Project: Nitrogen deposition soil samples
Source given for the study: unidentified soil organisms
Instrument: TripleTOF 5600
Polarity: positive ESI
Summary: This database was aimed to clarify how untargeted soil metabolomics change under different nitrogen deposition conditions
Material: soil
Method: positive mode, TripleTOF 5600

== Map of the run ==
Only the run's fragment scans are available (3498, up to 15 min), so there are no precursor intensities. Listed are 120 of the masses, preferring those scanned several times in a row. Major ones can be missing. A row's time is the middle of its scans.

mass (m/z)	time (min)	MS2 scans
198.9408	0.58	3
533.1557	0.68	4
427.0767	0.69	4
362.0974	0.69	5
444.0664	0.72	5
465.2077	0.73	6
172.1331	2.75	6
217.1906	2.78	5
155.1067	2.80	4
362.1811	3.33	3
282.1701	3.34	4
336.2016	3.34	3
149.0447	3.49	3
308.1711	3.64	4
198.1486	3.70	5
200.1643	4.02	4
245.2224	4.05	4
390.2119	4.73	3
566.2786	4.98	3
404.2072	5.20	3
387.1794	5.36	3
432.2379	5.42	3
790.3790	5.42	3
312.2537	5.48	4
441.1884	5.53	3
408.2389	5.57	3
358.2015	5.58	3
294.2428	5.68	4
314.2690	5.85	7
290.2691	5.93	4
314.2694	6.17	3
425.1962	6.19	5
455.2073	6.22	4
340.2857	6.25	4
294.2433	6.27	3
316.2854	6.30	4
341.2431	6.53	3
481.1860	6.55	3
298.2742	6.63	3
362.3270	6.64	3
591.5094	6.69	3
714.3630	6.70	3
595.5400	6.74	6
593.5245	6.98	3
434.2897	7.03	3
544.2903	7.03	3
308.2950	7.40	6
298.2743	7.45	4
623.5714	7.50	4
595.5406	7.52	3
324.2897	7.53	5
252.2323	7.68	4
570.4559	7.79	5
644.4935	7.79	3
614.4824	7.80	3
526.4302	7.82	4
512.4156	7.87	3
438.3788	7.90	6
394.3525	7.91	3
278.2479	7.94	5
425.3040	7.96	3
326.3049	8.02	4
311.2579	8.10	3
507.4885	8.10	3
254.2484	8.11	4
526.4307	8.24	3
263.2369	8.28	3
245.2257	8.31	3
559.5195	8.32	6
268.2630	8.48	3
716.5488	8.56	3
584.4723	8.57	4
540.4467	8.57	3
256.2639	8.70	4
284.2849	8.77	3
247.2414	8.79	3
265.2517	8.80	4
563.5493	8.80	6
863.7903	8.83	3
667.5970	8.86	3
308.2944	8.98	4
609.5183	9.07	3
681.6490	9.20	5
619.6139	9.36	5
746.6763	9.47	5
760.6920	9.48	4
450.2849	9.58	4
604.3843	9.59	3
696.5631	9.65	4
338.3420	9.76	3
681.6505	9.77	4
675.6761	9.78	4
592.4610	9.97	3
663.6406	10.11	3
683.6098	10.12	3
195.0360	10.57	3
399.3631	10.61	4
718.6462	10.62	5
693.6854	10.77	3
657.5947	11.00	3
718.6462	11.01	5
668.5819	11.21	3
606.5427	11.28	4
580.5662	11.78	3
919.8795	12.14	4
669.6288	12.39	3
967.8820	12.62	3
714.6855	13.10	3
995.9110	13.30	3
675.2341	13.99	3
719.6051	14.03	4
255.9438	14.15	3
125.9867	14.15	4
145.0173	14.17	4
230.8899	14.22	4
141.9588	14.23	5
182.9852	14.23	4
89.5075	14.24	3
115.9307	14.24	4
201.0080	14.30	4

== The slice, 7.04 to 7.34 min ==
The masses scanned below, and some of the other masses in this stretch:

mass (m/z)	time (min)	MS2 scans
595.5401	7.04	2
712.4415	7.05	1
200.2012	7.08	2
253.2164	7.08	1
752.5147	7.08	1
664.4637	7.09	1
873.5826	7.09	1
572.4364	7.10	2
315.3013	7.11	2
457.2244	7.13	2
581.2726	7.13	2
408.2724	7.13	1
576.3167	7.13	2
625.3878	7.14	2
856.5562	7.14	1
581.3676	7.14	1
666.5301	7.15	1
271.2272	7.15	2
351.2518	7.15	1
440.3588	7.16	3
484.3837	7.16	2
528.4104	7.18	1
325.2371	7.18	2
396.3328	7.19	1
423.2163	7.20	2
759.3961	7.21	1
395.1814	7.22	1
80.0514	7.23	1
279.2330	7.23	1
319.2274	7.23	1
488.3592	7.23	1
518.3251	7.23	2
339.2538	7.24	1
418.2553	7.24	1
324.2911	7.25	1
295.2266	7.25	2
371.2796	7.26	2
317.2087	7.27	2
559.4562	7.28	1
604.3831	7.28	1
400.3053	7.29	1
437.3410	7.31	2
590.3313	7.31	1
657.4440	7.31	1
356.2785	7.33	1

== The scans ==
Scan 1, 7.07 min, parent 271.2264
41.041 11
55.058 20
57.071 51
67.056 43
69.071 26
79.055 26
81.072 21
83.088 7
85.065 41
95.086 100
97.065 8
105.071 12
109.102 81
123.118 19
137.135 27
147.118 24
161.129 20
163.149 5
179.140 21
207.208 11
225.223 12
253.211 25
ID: Peaks explained: 109.102 C8H13+, 95.086 C7H11+, 57.071 C4H9+. The ion is C16H31O3+.
Chance of each structure for C16H30O3 [M+H]+: Malyngolide, CCCCCCCCCC1(CO)CCC(C)C(=O)O1 (16%); other (84%)

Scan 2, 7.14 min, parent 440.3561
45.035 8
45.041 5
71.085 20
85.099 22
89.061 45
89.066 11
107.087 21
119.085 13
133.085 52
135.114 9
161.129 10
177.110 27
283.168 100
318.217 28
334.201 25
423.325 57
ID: The ion is C22H50NO7+. This scan alone may not settle the call. Much of the strong signal is not assigned to this ion.

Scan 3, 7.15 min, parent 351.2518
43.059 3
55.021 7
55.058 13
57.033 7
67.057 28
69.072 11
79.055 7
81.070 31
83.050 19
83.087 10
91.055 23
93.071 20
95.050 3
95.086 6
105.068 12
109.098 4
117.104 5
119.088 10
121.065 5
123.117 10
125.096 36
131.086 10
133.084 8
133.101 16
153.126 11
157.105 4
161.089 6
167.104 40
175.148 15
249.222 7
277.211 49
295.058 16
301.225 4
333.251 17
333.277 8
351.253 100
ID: Best ion formula, uncertain: C21H35O4+. Likely class: Fatty Acyls.

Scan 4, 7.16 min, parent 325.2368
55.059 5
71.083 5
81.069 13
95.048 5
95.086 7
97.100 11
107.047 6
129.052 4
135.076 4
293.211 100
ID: Fragments: 293.211 C18H29O3+, 95.086 C7H11+, 81.069 C6H9+. Best ion formula, uncertain: C19H33O4+.

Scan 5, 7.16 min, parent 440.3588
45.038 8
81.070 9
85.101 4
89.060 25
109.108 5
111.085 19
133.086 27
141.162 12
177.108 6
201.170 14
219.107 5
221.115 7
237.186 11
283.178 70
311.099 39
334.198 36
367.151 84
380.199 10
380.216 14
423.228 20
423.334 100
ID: Tentatively CCCCCCCCCCOCCOCCOCCOCCOCCOCCO or a related isomer (C22H46O7, [M+NH4]+).

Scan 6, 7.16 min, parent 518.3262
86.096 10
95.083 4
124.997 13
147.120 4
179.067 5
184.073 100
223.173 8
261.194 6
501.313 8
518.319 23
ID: Likely formula C26H48NO7P ([M+H]+, ion C26H49NO7P+). Likely class: Glycerophospholipids.

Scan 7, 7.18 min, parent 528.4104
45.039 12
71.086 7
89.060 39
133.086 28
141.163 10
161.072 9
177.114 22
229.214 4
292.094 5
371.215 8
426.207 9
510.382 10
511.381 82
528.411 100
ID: Fragments: 511.381 C26H55O9+, 89.060 C4H9O2+. The ion is C26H58NO9+.

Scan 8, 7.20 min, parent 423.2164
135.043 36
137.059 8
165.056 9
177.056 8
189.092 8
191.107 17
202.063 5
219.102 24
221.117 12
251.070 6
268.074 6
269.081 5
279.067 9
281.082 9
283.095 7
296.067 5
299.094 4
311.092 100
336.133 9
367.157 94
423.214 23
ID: Tentatively 1-Methoxyficifolinol, COc1c(CC=C(C)C)c(O)cc2c1C1Oc3cc(O)c(CC=C(C)C)cc3C1CO2 or a related isomer (C26H30O5, [M+H]+). Likely class: Isoflavonoids.
Chance of each structure for C26H30O5 [M+H]+: 1-Methoxyficifolinol, COc1c(CC=C(C)C)c(O)cc2c1C1Oc3cc(O)c(CC=C(C)C)cc3C1CO2 (17%); 1-Methoxyerythrabyssin Ii, COc1c(CC=C(C)C)c(O)cc2c1C1Oc3c(ccc(O)c3CC=C(C)C)C1CO2 (7%); COc1c2c(cc(O)c1CC=C(C)C)OCC(c1ccc(O)c(CC=C(C)C)c1O)=C2 (4%); COc1c(O)cc2c(c1CC=C(C)C)OC1c3ccc(O)c(CC=C(C)C)c3OCC21 (in silico) (3%); other (69%)

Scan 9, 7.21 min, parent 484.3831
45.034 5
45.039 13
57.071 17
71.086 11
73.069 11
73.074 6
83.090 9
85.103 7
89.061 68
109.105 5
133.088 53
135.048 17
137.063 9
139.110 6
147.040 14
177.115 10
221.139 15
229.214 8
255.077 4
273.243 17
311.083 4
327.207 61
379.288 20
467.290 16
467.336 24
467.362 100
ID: Best ion formula, uncertain: C24H54NO8+.

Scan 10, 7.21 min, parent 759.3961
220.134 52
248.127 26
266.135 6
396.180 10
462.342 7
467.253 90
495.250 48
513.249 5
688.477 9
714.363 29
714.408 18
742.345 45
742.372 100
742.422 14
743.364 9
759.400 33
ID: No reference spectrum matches. Candidate ion formulas, none certain: C45H56N2NaO7+, score 0.29; C42H55N4O9+, score 0.29; C47H55N2O7+, score 0.09. Precursor loses NH3 to 742.372.

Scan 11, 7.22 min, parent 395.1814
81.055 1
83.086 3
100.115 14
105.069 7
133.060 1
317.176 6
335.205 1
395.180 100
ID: The ion is C22H28NaO5+. This ion alone may not settle the call.

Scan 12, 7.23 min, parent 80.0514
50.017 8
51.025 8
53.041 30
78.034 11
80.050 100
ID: The ion is C5H6N+.

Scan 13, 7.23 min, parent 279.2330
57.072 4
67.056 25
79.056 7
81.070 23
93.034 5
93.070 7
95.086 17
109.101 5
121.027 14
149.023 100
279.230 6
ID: The ion is C18H31O2+. Much of the strong signal is not assigned to this ion.

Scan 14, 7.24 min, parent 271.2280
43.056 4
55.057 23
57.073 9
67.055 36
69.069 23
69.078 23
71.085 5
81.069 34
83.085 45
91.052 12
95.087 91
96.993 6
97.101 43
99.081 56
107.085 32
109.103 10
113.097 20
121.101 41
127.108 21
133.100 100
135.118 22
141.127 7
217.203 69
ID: Assigned product ions: 133.100 C10H13+, 99.081 C6H11O+, 95.087 C7H11+, 83.085 C6H11+. Best ion formula, uncertain: C16H31O3+.

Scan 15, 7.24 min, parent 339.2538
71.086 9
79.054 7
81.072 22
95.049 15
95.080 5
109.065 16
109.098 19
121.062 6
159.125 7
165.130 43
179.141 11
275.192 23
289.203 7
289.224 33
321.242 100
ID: Assigned ions: 321.242 C20H33O3+, 109.065 C7H9O+. Best ion formula, uncertain: C20H35O4+. Much of the strong signal is not assigned to this ion.

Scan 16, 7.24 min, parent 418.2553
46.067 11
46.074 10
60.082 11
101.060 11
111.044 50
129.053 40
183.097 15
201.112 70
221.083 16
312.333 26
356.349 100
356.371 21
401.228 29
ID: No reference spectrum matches. No confident formula. Precursor loses NH3 to 401.228. Low-mass fragments fit 60.082 C3H10N+.

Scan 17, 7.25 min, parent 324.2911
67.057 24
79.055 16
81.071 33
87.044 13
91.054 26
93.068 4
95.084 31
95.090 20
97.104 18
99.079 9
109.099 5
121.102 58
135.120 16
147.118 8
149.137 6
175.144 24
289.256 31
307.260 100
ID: The ion is C20H38NO2+. Much of the strong signal is not assigned to this ion.

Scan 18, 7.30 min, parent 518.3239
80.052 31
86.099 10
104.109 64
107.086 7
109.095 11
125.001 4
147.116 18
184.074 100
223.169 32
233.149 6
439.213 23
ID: Fragments are those of a lysophosphatidylcholine. Mass fits LPC 18:3, C26H48NO7P, as [M+H]+.

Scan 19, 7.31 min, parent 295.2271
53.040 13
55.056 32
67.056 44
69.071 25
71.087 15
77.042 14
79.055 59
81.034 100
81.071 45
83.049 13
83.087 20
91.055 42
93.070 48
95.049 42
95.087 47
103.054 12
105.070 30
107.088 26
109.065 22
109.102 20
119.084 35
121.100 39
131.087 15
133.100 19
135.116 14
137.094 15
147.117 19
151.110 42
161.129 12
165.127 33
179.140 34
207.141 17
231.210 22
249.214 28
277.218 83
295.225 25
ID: The ion is C18H31O3+.

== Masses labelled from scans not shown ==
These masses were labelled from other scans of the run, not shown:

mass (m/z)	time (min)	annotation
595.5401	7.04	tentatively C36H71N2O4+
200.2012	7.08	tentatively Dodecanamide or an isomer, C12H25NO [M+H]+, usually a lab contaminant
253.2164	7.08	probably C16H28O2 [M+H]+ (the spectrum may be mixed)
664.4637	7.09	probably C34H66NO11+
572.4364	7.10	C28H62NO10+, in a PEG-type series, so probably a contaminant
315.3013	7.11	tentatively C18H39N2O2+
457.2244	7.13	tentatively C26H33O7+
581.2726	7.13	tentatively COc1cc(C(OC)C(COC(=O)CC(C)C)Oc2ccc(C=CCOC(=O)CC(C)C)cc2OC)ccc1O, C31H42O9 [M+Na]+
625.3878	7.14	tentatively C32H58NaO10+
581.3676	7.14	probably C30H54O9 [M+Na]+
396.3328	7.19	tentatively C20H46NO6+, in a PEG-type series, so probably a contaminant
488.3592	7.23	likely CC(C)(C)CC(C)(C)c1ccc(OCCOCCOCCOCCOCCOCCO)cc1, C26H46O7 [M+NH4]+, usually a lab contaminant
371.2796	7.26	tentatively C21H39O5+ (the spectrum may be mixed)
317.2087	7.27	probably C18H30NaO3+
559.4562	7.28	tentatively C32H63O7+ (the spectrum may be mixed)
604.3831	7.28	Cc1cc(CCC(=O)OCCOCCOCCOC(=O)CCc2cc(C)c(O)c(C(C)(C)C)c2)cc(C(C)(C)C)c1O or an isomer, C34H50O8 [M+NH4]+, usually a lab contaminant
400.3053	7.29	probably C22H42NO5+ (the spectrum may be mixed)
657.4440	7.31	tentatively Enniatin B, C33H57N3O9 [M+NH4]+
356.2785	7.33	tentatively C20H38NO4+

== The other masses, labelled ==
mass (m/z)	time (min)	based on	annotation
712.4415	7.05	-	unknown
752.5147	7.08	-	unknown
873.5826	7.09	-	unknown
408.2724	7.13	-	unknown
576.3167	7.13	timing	probably [M+NH4]+ of the molecule that gives 581.2726 (C31H42O9)
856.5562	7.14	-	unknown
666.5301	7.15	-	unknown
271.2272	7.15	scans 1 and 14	C16H31O3+
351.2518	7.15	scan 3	tentatively C21H35O4+
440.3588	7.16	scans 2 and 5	tentatively CCCCCCCCCCOCCOCCOCCOCCOCCOCCO or an isomer, C22H46O7 [M+NH4]+, usually a lab contaminant
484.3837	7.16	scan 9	tentatively C24H54NO8+, in a PEG-type series, so probably a contaminant
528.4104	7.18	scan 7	C26H58NO9+, in a PEG-type series, so probably a contaminant
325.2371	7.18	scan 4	tentatively C19H33O4+
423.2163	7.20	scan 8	tentatively 1-Methoxyficifolinol or an isomer, C26H30O5 [M+H]+
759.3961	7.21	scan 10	unknown
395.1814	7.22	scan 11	probably C22H28NaO5+
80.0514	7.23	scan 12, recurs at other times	probably C5H6N+ (perhaps background, or a peak's tail)
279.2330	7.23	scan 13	probably C18H31O2+ (the spectrum may be mixed)
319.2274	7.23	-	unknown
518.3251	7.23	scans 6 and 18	LPC 18:3, C26H48NO7P [M+H]+
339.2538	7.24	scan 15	tentatively C20H35O4+ (the spectrum may be mixed)
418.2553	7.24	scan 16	unknown
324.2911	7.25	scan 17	probably C20H38NO2+ (the spectrum may be mixed)
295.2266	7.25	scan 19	C18H31O3+
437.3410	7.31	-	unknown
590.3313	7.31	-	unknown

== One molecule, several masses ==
- At 7.13 min, 2 masses probably come from one molecule, tentatively COc1cc(C(OC)C(COC(=O)CC(C)C)Oc2ccc(C=CCOC(=O)CC(C)C)cc2OC)ccc1O (C31H42O9): 581.2726 [M+Na]+ and 576.3167 [M+NH4]+.